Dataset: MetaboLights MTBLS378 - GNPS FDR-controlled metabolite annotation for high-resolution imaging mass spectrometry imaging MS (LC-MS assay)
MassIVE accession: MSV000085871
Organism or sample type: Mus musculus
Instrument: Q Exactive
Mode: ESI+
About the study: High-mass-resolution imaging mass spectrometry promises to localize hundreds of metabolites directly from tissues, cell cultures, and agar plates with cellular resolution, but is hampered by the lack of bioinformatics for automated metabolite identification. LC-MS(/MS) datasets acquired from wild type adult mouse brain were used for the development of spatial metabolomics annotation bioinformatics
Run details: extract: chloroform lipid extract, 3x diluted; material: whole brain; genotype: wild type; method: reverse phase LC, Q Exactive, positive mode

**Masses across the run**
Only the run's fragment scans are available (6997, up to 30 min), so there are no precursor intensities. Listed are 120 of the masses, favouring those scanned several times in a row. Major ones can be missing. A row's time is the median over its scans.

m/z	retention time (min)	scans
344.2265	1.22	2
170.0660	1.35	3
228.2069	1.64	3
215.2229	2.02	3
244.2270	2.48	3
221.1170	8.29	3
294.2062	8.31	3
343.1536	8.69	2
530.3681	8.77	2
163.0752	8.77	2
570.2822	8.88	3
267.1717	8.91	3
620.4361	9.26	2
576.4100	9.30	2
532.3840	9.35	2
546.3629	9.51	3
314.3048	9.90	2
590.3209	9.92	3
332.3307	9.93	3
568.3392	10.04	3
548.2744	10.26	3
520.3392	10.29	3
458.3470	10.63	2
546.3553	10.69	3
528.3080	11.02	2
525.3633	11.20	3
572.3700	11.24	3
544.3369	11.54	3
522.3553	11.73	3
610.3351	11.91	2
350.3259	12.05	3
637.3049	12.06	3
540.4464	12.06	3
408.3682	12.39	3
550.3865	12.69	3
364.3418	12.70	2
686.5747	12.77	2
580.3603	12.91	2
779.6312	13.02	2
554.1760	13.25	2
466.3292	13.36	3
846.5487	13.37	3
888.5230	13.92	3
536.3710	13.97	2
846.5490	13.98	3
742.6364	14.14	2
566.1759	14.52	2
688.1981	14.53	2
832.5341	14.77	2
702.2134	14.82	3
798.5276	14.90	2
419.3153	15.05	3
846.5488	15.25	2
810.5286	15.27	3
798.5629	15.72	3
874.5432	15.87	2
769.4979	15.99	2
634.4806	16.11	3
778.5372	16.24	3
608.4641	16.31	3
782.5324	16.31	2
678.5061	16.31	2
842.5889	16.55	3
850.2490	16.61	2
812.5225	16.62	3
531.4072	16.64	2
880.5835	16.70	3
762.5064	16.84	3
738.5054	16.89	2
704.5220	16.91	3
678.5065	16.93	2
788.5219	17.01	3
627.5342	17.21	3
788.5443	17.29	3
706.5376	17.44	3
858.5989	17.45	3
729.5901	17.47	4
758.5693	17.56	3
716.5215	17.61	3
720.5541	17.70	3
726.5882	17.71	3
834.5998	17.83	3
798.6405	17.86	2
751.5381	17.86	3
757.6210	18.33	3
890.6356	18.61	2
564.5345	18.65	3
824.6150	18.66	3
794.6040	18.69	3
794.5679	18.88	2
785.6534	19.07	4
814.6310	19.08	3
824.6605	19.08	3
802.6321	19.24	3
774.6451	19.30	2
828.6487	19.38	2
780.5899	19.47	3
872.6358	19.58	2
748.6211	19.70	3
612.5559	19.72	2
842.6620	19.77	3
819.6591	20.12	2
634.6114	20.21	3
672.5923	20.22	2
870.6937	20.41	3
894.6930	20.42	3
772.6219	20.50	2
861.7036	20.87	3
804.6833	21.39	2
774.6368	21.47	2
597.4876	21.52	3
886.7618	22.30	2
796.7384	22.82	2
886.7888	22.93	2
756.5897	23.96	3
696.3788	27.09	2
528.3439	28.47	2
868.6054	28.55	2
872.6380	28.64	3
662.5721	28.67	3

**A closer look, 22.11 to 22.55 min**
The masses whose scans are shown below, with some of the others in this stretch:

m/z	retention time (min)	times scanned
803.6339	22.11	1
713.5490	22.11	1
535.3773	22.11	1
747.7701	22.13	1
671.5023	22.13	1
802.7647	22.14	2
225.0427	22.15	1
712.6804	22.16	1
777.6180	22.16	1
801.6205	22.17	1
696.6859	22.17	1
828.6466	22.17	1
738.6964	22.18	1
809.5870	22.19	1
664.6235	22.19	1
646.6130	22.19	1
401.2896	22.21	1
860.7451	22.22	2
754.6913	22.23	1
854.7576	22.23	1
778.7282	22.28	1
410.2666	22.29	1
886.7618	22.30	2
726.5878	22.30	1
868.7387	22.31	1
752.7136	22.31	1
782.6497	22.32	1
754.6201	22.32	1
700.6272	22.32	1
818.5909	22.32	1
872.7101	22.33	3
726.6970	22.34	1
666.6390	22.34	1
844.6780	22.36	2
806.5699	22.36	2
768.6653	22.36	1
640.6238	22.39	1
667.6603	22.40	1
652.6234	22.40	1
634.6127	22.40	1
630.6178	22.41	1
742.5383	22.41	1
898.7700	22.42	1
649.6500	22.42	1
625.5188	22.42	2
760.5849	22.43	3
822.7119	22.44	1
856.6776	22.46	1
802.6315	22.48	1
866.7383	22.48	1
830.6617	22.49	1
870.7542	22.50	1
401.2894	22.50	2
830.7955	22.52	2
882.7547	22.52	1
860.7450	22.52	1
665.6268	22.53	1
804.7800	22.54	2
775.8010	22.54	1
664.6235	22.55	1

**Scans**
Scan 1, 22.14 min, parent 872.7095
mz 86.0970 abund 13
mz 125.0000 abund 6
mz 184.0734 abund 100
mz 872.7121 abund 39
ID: PC 42:1, C50H98NO8P, [M+H]+; phosphatidylcholine by its class-specific fragments.
Peak formulas, by exact mass:
86.0970 C5H12N+
125.0000 C2H6O4P+
872.7121 C50H99NO8P+ precursor

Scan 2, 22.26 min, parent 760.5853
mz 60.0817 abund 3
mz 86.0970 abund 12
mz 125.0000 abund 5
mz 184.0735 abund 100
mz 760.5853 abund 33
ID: Lipid: PC 34:1 (C42H82NO8P, [M+H]+). Only the total of carbons and double bonds is known.
Peak formulas, by exact mass:
86.0970 C5H12N+
125.0000 C2H6O4P+
760.5853 C42H83NO8P+ precursor

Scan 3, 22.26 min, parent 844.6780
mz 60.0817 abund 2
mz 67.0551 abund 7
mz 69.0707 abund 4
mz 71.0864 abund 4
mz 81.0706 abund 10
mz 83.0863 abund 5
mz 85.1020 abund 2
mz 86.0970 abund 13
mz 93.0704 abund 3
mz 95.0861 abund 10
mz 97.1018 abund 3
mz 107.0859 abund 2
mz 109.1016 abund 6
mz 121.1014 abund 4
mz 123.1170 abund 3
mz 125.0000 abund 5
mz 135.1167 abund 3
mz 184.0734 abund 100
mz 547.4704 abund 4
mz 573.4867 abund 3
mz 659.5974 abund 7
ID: Fragments are those of a phosphatidylcholine. Mass fits PC 40:1, C48H94NO8P, as [M+H]+. Only the total of carbons and double bonds is known.
Peak formulas, by exact mass:
67.0551 C5H7+
69.0707 C5H9+
81.0706 C6H9+
83.0863 C6H11+
86.0970 C5H12N+
95.0861 C7H11+
109.1016 C8H13+
125.0000 C2H6O4P+
659.5974 C43H79O4+

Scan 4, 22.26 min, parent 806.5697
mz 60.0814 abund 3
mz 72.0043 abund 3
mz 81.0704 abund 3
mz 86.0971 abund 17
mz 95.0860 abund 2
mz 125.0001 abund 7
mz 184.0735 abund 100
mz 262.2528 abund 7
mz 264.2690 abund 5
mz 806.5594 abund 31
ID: PC 38:6, C46H80NO8P, [M+H]+; phosphatidylcholine by its class-specific fragments.
Peak formulas, by exact mass:
86.0971 C5H12N+
125.0001 C2H6O4P+
264.2690 C18H34N+

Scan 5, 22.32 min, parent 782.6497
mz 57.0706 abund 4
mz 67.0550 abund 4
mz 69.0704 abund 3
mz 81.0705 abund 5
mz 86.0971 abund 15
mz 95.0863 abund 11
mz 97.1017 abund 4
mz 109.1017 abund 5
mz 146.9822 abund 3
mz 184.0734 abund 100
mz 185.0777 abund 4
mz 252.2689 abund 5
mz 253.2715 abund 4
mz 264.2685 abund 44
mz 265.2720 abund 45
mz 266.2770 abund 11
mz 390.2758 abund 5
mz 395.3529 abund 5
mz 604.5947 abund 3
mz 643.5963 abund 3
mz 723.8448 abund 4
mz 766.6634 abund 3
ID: Fragments are those of a hexosylceramide. Mass fits HexCer 18:1;O2/22:1, C46H87NO8, as [M+H]+.
Peak formulas, by exact mass:
57.0706 C4H9+
81.0705 C6H9+
95.0863 C7H11+
109.1017 C8H13+
252.2689 C17H34N+
264.2685 C18H34N+
395.3529 C25H47O3+

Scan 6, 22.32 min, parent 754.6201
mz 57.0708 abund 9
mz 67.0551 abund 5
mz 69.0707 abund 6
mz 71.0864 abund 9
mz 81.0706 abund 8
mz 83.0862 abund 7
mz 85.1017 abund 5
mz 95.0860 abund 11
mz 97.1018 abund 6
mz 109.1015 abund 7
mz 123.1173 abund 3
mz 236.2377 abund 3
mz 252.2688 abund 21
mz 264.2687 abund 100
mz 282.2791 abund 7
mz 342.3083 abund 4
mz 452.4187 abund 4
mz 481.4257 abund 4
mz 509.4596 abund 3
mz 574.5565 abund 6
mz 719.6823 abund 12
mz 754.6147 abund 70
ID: The fragments point to hexosylceramide: HexCer 18:1;O2/20:1, C44H83NO8, [M+H]+.
Peak formulas, by exact mass:
57.0708 C4H9+
67.0551 C5H7+
69.0707 C5H9+
71.0864 C5H11+
81.0706 C6H9+
83.0862 C6H11+
85.1017 C6H13+
95.0860 C7H11+
97.1018 C7H13+
109.1015 C8H13+
252.2688 C17H34N+
264.2687 C18H34N+
282.2791 C18H36NO+
574.5565 C38H72NO2+ loss of C6H12O6
754.6147 C44H84NO8+ precursor

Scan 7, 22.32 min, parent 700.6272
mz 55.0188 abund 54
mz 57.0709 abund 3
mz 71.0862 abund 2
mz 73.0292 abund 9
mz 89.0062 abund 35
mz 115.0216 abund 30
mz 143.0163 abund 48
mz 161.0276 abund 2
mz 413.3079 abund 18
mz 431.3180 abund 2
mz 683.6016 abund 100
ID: Likely formula C42H82O4S ([M+NH4]+, ion C42H86NO4S+). A better scan would help confirm this.
Peak formulas, by exact mass:
55.0188 C3H3O+
73.0292 C3H5O2+
89.0062 C3H5OS+
115.0216 C5H7OS+
143.0163 C6H7O2S+
683.6016 C42H83O4S+ loss of NH3
Chance of each structure for C42H82O4S [M+NH4]+:
octadecyl 3-(3-octadecoxy-3-oxopropyl)sulfanylpropanoate, CCCCCCCCCCCCCCCCCCOC(=O)CCSCCC(=O)OCCCCCCCCCCCCCCCCCC 0.42
CC(C)CCCCCCCCCCCCCCCOC(=O)CCSCCC(=O)OCCCCCCCCCCCCCCCC(C)C 0.09
not listed 0.49

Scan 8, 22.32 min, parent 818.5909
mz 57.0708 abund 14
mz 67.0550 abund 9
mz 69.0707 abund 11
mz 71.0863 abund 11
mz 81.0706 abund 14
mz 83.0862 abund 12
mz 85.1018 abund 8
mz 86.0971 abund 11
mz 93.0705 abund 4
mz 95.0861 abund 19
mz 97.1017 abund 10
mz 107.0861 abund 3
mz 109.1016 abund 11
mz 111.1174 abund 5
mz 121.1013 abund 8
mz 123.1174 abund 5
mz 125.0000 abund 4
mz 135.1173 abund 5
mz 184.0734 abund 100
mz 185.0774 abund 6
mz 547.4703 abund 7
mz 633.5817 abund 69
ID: Lipid: PS 38:1 (C44H84NO10P, [M+H]+). Sum composition; the individual chains are not resolved.
Peak formulas, by exact mass:
57.0708 C4H9+
67.0550 C5H7+
69.0707 C5H9+
71.0863 C5H11+
81.0706 C6H9+
83.0862 C6H11+
85.1018 C6H13+
93.0705 C7H9+
95.0861 C7H11+
97.1017 C7H13+
109.1016 C8H13+
111.1174 C8H15+
121.1013 C9H13+
123.1174 C9H15+
135.1173 C10H15+
633.5817 C41H77O4+ loss of C3H8NO6P

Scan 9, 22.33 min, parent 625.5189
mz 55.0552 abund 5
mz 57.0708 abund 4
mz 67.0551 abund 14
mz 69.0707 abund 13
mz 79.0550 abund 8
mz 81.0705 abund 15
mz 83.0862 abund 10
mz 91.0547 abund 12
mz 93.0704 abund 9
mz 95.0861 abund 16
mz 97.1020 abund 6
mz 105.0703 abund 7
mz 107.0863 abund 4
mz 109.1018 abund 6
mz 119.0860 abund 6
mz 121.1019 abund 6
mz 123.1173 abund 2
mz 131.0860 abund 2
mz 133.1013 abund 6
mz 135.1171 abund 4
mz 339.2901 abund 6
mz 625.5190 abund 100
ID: Likely formula C41H70O5 ([M+H-H2O]+, ion C41H69O4+).
Peak formulas, by exact mass:
55.0552 C4H7+
57.0708 C4H9+
67.0551 C5H7+
69.0707 C5H9+
79.0550 C6H7+
81.0705 C6H9+
83.0862 C6H11+
91.0547 C7H7+
93.0704 C7H9+
95.0861 C7H11+
97.1020 C7H13+
105.0703 C8H9+
107.0863 C8H11+
109.1018 C8H13+
119.0860 C9H11+
121.1019 C9H13+
123.1173 C9H15+
131.0860 C10H11+
133.1013 C10H13+
135.1171 C10H15+
339.2901 C21H39O3+
625.5190 C41H69O4+ precursor

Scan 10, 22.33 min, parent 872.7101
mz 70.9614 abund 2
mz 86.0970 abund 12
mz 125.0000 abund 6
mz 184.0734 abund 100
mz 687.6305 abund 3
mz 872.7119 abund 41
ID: Fragments are those of a phosphatidylcholine. Mass fits PC 42:1, C50H98NO8P, as [M+H]+. Sum composition; the individual chains are not resolved.
Peak formulas, by exact mass:
86.0970 C5H12N+
125.0000 C2H6O4P+
872.7119 C50H99NO8P+ precursor

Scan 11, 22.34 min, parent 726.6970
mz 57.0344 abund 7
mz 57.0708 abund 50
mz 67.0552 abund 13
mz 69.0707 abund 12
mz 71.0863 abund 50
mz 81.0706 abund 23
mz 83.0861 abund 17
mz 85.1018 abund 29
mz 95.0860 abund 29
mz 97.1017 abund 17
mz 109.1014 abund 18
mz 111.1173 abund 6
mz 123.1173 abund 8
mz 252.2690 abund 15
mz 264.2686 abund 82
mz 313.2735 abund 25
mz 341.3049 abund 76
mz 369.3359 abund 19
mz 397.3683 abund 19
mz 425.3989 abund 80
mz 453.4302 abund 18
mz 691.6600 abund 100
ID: Composition C45H92NO5+; not identified further.
Peak formulas, by exact mass:
57.0344 C3H5O+
57.0708 C4H9+
67.0552 C5H7+
69.0707 C5H9+
71.0863 C5H11+
81.0706 C6H9+
83.0861 C6H11+
85.1018 C6H13+
95.0860 C7H11+
97.1017 C7H13+
109.1014 C8H13+
111.1173 C8H15+
123.1173 C9H15+
252.2690 C17H34N+
264.2686 C18H34N+
397.3683 C25H49O3+
425.3989 C27H53O3+
453.4302 C29H57O3+
691.6600 C45H87O4+ loss of H2O + NH3

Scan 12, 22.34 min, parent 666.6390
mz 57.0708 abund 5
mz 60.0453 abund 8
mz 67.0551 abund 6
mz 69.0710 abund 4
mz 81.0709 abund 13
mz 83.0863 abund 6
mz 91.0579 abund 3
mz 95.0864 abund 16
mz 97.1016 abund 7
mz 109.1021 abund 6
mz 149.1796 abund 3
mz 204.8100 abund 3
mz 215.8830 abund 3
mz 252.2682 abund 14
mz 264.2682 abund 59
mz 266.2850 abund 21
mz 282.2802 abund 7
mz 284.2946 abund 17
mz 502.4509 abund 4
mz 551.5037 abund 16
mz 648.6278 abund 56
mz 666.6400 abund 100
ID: Composition C42H84NO4+; not identified further.

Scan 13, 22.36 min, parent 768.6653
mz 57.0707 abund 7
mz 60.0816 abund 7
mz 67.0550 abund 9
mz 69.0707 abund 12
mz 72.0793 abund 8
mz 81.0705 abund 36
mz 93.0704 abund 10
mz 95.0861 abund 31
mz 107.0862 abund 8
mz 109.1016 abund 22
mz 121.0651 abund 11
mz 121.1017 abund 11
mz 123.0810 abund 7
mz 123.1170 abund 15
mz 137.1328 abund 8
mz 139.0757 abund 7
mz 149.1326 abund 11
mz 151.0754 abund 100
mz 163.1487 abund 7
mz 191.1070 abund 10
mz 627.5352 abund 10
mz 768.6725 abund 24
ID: Likely formula C53H82O2 ([M+NH4]+, ion C53H86NO2+).
Peak formulas, by exact mass:
57.0707 C4H9+
67.0550 C5H7+
69.0707 C5H9+
81.0705 C6H9+
93.0704 C7H9+
95.0861 C7H11+
107.0862 C8H11+
109.1016 C8H13+
121.0651 C8H9O+
121.1017 C9H13+
123.0810 C8H11O+
123.1170 C9H15+
137.1328 C10H17+
139.0757 C8H11O2+
149.1326 C11H17+
151.0754 C9H11O2+
163.1487 C12H19+
191.1070 C12H15O2+
768.6725 C53H86NO2+ precursor
Chance of each structure for C53H82O2 [M+NH4]+:
plastochromanol 8, CC(C)=CCCC(C)=CCCC(C)=CCCC(C)=CCCC(C)=CCCC(C)=CCCC(C)=CCCC(C)=CCCC1(C)CCc2cc(O)c(C)c(C)c2O1 0.25
plastoquinol-9, CC(C)=CCCC(C)=CCCC(C)=CCCC(C)=CCCC(C)=CCCC(C)=CCCC(C)=CCCC(C)=CCCC(C)=CCc1cc(O)c(C)c(C)c1O 0.22
not listed 0.53

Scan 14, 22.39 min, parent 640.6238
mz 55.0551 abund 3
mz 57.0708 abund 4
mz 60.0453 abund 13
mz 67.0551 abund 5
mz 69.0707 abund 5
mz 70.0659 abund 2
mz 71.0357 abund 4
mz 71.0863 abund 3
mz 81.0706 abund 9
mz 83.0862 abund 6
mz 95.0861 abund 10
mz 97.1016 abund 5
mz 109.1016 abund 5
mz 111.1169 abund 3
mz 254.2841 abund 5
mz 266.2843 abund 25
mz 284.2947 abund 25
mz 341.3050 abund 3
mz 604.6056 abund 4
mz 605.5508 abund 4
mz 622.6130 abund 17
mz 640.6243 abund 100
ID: Likely formula C40H81NO4 ([M+H]+, ion C40H82NO4+).
Peak formulas, by exact mass:
55.0551 C4H7+
57.0708 C4H9+
60.0453 C2H6NO+
67.0551 C5H7+
69.0707 C5H9+
70.0659 C4H8N+
71.0863 C5H11+
81.0706 C6H9+
83.0862 C6H11+
95.0861 C7H11+
97.1016 C7H13+
109.1016 C8H13+
111.1169 C8H15+
266.2843 C18H36N+
284.2947 C18H38NO+
341.3050 C21H41O3+
604.6056 C40H78NO2+ loss of 2 H2O
640.6243 C40H82NO4+ precursor

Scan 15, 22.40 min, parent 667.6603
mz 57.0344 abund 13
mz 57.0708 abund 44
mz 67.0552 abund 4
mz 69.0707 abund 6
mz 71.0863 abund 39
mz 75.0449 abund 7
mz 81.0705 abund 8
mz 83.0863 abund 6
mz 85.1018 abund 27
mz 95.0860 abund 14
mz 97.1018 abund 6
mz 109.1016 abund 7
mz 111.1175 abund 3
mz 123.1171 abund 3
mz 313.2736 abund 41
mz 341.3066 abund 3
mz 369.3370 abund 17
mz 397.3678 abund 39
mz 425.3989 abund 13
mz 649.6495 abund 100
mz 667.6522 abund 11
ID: Composition C43H87O4+; not identified further. Class: Glycerolipids.
Peak formulas, by exact mass:
57.0344 C3H5O+
57.0708 C4H9+
67.0552 C5H7+
69.0707 C5H9+
71.0863 C5H11+
75.0449 C3H7O2+
81.0705 C6H9+
83.0863 C6H11+
85.1018 C6H13+
95.0860 C7H11+
97.1018 C7H13+
109.1016 C8H13+
369.3370 C23H45O3+
397.3678 C25H49O3+
425.3989 C27H53O3+
649.6495 C43H85O3+ loss of H2O

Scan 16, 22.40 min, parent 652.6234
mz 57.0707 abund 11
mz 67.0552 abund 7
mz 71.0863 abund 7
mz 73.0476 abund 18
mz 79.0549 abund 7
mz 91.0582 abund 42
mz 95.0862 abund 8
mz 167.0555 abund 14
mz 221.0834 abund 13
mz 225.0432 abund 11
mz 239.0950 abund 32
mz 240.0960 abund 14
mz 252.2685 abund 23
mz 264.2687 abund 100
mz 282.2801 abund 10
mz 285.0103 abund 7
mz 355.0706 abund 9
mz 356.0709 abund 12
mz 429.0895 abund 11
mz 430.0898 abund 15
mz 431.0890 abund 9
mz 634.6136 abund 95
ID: Likely formula C41H81NO4 ([M+H]+, ion C41H82NO4+).
Peak formulas, by exact mass:
57.0707 C4H9+
67.0552 C5H7+
71.0863 C5H11+
79.0549 C6H7+
95.0862 C7H11+
264.2687 C18H34N+
282.2801 C18H36NO+
634.6136 C41H80NO3+ loss of H2O

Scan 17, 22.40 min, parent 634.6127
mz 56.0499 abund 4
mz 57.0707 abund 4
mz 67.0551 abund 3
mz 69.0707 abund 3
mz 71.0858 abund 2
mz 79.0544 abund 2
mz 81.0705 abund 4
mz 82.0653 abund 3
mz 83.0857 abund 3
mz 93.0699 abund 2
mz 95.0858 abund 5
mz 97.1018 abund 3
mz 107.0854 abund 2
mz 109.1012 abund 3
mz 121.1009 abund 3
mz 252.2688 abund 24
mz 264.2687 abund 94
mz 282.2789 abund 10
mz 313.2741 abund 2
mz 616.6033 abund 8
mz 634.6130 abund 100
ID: The fragments point to ceramide: Cer 18:1;O2/23:1, C41H79NO3, [M+H]+.
Peak formulas, by exact mass:
81.0705 C6H9+
95.0858 C7H11+
252.2688 C17H34N+
264.2687 C18H34N+
616.6033 C41H78NO2+ loss of H2O
634.6130 C41H80NO3+ precursor

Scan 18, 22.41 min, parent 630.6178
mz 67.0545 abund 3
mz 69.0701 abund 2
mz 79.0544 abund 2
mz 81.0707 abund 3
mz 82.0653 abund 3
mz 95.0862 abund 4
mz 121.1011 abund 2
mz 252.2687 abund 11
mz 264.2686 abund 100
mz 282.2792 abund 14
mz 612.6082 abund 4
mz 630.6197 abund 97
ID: Lipid: Cer 18:1;O2/24:1 (C42H81NO3, [M+H-H2O]+).
Peak formulas, by exact mass:
95.0862 C7H11+
252.2687 C17H34N+
264.2686 C18H34N+
282.2792 C18H36NO+
630.6197 C42H80NO2+ precursor

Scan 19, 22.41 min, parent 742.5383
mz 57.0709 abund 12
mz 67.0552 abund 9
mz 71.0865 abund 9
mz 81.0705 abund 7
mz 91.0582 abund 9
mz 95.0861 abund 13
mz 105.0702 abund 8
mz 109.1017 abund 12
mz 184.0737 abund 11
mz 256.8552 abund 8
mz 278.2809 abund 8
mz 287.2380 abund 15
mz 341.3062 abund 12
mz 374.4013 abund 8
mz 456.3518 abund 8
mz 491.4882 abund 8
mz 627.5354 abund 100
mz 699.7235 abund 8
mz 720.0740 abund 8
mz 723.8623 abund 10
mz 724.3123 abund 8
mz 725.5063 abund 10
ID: Composition C41H77NO8P+; not identified further.
Peak formulas, by exact mass:
57.0709 C4H9+
67.0552 C5H7+
71.0865 C5H11+
81.0705 C6H9+
95.0861 C7H11+
105.0702 C8H9+
109.1017 C8H13+
287.2380 C20H31O+
341.3062 C21H41O3+

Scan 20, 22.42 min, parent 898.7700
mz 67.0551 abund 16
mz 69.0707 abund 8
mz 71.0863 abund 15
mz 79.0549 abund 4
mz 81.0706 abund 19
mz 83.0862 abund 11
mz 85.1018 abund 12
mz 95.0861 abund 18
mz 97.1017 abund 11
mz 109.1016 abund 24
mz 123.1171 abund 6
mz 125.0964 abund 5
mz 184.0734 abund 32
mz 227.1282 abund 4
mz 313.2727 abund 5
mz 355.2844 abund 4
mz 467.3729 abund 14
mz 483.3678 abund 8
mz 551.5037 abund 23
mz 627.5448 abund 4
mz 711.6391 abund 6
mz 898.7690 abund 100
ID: Fragments with one fitting formula: 125.0964 C8H13O+, 123.1171 C9H15+, 109.1016 C8H13+, 97.1017 C7H13+, 95.0861 C7H11+, 85.1018 C6H13+, 83.0862 C6H11+, 81.0706 C6H9+, 79.0549 C6H7+, 71.0863 C5H11+, 69.0707 C5H9+, 67.0551 C5H7+.

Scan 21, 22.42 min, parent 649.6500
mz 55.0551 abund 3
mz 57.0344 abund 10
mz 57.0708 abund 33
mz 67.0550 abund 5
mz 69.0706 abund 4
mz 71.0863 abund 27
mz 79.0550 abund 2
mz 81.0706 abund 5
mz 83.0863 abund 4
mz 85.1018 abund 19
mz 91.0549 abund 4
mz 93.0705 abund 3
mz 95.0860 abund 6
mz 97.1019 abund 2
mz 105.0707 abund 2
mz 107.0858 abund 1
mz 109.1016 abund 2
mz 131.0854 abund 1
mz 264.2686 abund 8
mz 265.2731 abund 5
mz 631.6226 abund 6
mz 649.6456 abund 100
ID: Tentative formulas, best first: C43H85O3+ 0.81. Top candidate: [M+H]+ of C43H84O3. Assuming C43H85O3+: fragment formulas: 109.1016 C8H13+, 105.0707 C8H9+, 97.1019 C7H13+, 95.0860 C7H11+, 93.0705 C7H9+, 91.0549 C7H7+, 85.1018 C6H13+, 83.0863 C6H11+, 81.0706 C6H9+, 79.0550 C6H7+, 71.0863 C5H11+, 69.0706 C5H9+, 67.0550 C5H7+, 57.0708 C4H9+, 57.0344 C3H5O+, 55.0551 C4H7+.

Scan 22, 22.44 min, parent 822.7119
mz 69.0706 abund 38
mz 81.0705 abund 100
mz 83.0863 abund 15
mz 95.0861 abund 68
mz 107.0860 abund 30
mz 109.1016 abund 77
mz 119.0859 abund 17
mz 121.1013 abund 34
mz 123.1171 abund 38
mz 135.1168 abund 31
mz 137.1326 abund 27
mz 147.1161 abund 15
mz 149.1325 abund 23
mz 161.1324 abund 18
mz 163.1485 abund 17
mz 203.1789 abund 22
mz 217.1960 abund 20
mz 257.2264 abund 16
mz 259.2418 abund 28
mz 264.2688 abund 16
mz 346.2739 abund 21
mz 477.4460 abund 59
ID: Fragments with one fitting formula: 163.1485 C12H19+, 149.1325 C11H17+, 137.1326 C10H17+, 135.1168 C10H15+, 123.1171 C9H15+, 121.1013 C9H13+, 119.0859 C9H11+, 109.1016 C8H13+, 107.0860 C8H11+, 95.0861 C7H11+, 83.0863 C6H11+, 81.0705 C6H9+, 69.0706 C5H9+.

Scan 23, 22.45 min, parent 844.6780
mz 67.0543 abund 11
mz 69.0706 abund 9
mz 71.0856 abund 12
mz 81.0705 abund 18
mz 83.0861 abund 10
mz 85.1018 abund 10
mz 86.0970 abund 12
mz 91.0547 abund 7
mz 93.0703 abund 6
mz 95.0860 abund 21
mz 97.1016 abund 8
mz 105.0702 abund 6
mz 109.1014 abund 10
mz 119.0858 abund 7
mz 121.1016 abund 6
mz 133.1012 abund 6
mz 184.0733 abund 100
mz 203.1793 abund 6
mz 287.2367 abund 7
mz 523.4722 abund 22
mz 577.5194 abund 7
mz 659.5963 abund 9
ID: phosphatidylcholine; PC 40:1; C48H94NO8P; [M+H]+. Sum composition; the individual chains are not resolved.
Peak formulas, by exact mass:
67.0543 C5H7+
69.0706 C5H9+
71.0856 C5H11+
81.0705 C6H9+
83.0861 C6H11+
85.1018 C6H13+
86.0970 C5H12N+
91.0547 C7H7+
93.0703 C7H9+
95.0860 C7H11+
97.1016 C7H13+
105.0702 C8H9+
109.1014 C8H13+
119.0858 C9H11+
121.1016 C9H13+
133.1012 C10H13+
203.1793 C15H23+
523.4722 C33H63O4+
577.5194 C37H69O4+

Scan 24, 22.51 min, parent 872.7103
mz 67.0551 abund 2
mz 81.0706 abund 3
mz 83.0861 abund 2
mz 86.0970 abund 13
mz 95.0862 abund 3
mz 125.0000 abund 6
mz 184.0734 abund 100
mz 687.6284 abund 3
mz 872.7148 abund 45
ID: PC 42:1, C50H98NO8P, [M+H]+; phosphatidylcholine by its class-specific fragments. Only the total of carbons and double bonds is known.
Peak formulas, by exact mass:
86.0970 C5H12N+
125.0000 C2H6O4P+
872.7148 C50H99NO8P+ precursor

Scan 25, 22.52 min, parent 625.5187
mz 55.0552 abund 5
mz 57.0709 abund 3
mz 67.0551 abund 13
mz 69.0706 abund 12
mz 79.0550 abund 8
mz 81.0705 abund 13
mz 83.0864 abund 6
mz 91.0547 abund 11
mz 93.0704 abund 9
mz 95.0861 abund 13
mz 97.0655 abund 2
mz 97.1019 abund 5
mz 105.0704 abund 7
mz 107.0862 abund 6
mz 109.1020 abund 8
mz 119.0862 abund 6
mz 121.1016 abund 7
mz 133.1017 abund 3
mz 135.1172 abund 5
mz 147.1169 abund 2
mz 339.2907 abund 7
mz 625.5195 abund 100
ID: Likely formula C41H70O5 ([M+H-H2O]+, ion C41H69O4+).
Peak formulas, by exact mass:
55.0552 C4H7+
57.0709 C4H9+
67.0551 C5H7+
69.0706 C5H9+
79.0550 C6H7+
81.0705 C6H9+
83.0864 C6H11+
91.0547 C7H7+
93.0704 C7H9+
95.0861 C7H11+
97.0655 C6H9O+
97.1019 C7H13+
105.0704 C8H9+
107.0862 C8H11+
109.1020 C8H13+
119.0862 C9H11+
121.1016 C9H13+
133.1017 C10H13+
135.1172 C10H15+
147.1169 C11H15+
339.2907 C21H39O3+
625.5195 C41H69O4+ precursor

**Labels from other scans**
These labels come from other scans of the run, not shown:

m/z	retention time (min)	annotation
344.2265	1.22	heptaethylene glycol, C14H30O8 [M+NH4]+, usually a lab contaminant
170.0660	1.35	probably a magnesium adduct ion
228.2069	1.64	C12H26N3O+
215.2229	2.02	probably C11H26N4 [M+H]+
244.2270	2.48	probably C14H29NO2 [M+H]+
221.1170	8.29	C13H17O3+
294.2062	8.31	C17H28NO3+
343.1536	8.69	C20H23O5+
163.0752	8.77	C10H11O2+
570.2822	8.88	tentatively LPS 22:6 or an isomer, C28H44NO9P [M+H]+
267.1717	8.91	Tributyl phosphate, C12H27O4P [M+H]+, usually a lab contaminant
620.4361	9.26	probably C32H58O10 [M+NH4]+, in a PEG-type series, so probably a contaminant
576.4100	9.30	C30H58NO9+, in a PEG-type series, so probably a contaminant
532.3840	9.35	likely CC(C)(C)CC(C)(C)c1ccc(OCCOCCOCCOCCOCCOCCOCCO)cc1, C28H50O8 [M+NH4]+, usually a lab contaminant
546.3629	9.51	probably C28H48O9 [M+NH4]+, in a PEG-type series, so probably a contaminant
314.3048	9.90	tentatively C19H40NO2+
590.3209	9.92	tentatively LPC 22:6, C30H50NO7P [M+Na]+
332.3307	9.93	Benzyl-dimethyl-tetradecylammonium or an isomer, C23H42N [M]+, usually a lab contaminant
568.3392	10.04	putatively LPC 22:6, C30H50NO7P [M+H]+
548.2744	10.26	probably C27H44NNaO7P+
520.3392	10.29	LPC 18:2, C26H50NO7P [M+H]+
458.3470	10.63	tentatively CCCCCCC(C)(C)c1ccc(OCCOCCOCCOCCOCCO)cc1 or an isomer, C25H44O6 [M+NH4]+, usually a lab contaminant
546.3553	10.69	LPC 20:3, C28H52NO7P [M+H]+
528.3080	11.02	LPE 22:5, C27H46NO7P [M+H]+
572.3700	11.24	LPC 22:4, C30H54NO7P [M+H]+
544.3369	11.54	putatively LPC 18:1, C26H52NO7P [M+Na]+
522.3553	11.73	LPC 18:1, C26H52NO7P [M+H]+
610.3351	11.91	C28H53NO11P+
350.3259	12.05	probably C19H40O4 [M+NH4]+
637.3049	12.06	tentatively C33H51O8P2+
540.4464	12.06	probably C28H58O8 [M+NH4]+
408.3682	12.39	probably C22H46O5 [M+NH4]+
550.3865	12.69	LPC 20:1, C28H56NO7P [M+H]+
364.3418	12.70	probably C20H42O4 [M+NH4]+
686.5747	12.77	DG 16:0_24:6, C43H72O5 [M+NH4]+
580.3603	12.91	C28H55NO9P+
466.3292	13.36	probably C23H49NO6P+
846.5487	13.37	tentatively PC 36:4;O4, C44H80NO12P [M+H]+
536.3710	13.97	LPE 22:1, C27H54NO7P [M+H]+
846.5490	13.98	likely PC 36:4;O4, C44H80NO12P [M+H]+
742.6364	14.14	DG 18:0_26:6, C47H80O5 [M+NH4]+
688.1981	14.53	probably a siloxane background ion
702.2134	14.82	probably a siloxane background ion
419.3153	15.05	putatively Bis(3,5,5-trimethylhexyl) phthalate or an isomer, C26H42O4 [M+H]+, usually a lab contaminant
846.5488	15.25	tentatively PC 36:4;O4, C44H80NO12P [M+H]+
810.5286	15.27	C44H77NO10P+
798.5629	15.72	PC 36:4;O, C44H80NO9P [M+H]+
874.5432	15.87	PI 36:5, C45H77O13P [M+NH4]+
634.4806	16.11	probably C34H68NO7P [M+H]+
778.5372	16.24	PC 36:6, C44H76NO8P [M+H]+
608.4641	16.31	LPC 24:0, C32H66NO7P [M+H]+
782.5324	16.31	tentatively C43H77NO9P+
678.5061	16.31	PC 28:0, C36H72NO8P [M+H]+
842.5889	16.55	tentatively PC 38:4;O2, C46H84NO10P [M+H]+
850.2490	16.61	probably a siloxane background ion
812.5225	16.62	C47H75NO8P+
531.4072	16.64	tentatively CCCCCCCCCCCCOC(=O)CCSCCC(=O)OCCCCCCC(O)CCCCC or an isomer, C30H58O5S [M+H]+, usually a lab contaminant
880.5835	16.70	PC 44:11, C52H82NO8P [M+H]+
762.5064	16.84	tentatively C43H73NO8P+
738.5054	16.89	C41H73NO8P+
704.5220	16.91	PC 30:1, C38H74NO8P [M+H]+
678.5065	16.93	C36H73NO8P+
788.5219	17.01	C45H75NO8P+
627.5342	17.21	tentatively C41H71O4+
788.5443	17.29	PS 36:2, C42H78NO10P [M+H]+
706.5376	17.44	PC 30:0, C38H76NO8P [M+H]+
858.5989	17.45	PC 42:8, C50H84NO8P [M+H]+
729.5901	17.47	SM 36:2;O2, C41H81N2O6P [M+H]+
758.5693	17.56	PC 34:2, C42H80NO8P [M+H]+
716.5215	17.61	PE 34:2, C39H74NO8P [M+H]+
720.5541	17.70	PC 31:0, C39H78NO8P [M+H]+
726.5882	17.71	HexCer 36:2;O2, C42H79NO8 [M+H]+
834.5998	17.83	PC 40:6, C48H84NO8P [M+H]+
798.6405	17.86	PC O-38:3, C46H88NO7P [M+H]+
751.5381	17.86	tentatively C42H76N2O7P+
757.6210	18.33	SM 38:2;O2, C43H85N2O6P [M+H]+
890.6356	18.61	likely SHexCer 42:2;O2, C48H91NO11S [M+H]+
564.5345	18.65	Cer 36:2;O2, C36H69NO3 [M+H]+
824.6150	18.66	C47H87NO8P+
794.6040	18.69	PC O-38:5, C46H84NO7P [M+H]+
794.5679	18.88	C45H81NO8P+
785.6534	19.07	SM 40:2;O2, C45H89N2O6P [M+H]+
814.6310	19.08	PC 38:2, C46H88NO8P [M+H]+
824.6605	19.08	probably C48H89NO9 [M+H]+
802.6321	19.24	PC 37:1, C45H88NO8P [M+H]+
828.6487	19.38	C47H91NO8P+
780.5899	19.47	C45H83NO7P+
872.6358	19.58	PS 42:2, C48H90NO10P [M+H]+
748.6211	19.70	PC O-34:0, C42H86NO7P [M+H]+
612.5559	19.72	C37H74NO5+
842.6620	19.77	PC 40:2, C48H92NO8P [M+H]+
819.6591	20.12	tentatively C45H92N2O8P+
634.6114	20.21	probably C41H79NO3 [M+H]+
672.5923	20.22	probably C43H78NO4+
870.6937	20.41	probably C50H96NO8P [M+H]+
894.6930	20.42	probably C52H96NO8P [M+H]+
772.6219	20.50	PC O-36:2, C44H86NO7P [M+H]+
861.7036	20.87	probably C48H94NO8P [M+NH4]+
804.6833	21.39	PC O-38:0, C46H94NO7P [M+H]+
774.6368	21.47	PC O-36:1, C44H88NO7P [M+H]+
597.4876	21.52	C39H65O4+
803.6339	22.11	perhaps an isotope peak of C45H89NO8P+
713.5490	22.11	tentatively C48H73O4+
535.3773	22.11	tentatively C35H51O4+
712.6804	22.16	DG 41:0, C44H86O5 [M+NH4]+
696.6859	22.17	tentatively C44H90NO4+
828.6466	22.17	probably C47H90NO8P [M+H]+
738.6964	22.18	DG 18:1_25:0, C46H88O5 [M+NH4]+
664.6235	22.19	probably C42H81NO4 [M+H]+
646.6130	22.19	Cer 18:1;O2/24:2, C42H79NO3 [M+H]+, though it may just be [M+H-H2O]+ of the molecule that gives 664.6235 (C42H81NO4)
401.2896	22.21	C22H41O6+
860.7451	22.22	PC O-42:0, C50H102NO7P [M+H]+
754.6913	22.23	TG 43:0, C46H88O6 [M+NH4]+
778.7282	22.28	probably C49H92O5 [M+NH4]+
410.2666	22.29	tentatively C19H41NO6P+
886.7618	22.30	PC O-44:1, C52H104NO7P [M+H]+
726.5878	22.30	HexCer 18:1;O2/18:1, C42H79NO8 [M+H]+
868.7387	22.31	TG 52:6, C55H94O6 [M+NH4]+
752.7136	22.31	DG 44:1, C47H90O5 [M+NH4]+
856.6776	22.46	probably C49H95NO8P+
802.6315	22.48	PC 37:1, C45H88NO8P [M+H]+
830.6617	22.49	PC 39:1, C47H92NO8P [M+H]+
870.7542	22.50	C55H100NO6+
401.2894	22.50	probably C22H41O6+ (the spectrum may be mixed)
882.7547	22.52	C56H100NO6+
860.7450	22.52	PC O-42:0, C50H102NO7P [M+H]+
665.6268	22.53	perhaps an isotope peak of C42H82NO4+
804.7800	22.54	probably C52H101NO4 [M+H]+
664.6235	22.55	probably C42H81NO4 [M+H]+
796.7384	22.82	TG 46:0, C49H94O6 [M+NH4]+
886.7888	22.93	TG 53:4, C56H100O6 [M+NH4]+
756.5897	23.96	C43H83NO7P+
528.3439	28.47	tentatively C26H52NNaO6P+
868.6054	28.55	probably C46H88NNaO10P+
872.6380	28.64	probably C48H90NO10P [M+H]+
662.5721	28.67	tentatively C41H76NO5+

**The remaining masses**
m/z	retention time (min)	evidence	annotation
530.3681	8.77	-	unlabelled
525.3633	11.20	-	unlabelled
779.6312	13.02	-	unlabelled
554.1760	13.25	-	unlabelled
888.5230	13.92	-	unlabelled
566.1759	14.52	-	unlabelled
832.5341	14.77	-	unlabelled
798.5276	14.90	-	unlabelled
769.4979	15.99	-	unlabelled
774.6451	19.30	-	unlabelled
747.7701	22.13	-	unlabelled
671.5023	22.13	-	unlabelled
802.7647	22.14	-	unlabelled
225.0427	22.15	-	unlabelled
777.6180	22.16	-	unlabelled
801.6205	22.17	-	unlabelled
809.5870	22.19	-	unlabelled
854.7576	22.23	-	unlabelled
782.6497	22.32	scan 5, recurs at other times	HexCer 18:1;O2/22:1, C46H87NO8 [M+H]+ (perhaps background, or a peak's tail)
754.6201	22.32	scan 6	HexCer 18:1;O2/20:1, C44H83NO8 [M+H]+
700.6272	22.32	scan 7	probably C42H82O4S [M+NH4]+
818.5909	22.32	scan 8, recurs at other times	PS 38:1, C44H84NO10P [M+H]+ (perhaps background, or a peak's tail)
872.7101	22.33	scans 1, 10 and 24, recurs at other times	PC 42:1, C50H98NO8P [M+H]+ (perhaps background, or a peak's tail)
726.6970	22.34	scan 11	C45H92NO5+
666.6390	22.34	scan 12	probably C42H84NO4+
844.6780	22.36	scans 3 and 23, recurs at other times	PC 40:1, C48H94NO8P [M+H]+ (perhaps background, or a peak's tail)
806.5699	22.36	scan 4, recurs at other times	PC 38:6, C46H80NO8P [M+H]+ (perhaps background, or a peak's tail)
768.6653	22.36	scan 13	probably C53H82O2 [M+NH4]+
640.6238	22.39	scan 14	probably C40H81NO4 [M+H]+
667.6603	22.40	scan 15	C43H87O4+
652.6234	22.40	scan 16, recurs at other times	probably C41H81NO4 [M+H]+ (perhaps background, or a peak's tail)
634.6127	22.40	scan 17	Cer 18:1;O2/23:1, C41H79NO3 [M+H]+
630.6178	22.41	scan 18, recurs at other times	Cer 18:1;O2/24:1, C42H81NO3 [M+H-H2O]+ (perhaps background, or a peak's tail)
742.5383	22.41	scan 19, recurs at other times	C41H77NO8P+ (perhaps background, or a peak's tail)
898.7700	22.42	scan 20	unlabelled
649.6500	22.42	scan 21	unlabelled
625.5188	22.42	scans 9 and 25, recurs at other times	probably C41H70O5 [M+H-H2O]+ (perhaps background, or a peak's tail)
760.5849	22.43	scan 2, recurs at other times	PC 34:1, C42H82NO8P [M+H]+ (perhaps background, or a peak's tail)
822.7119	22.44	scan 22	unlabelled
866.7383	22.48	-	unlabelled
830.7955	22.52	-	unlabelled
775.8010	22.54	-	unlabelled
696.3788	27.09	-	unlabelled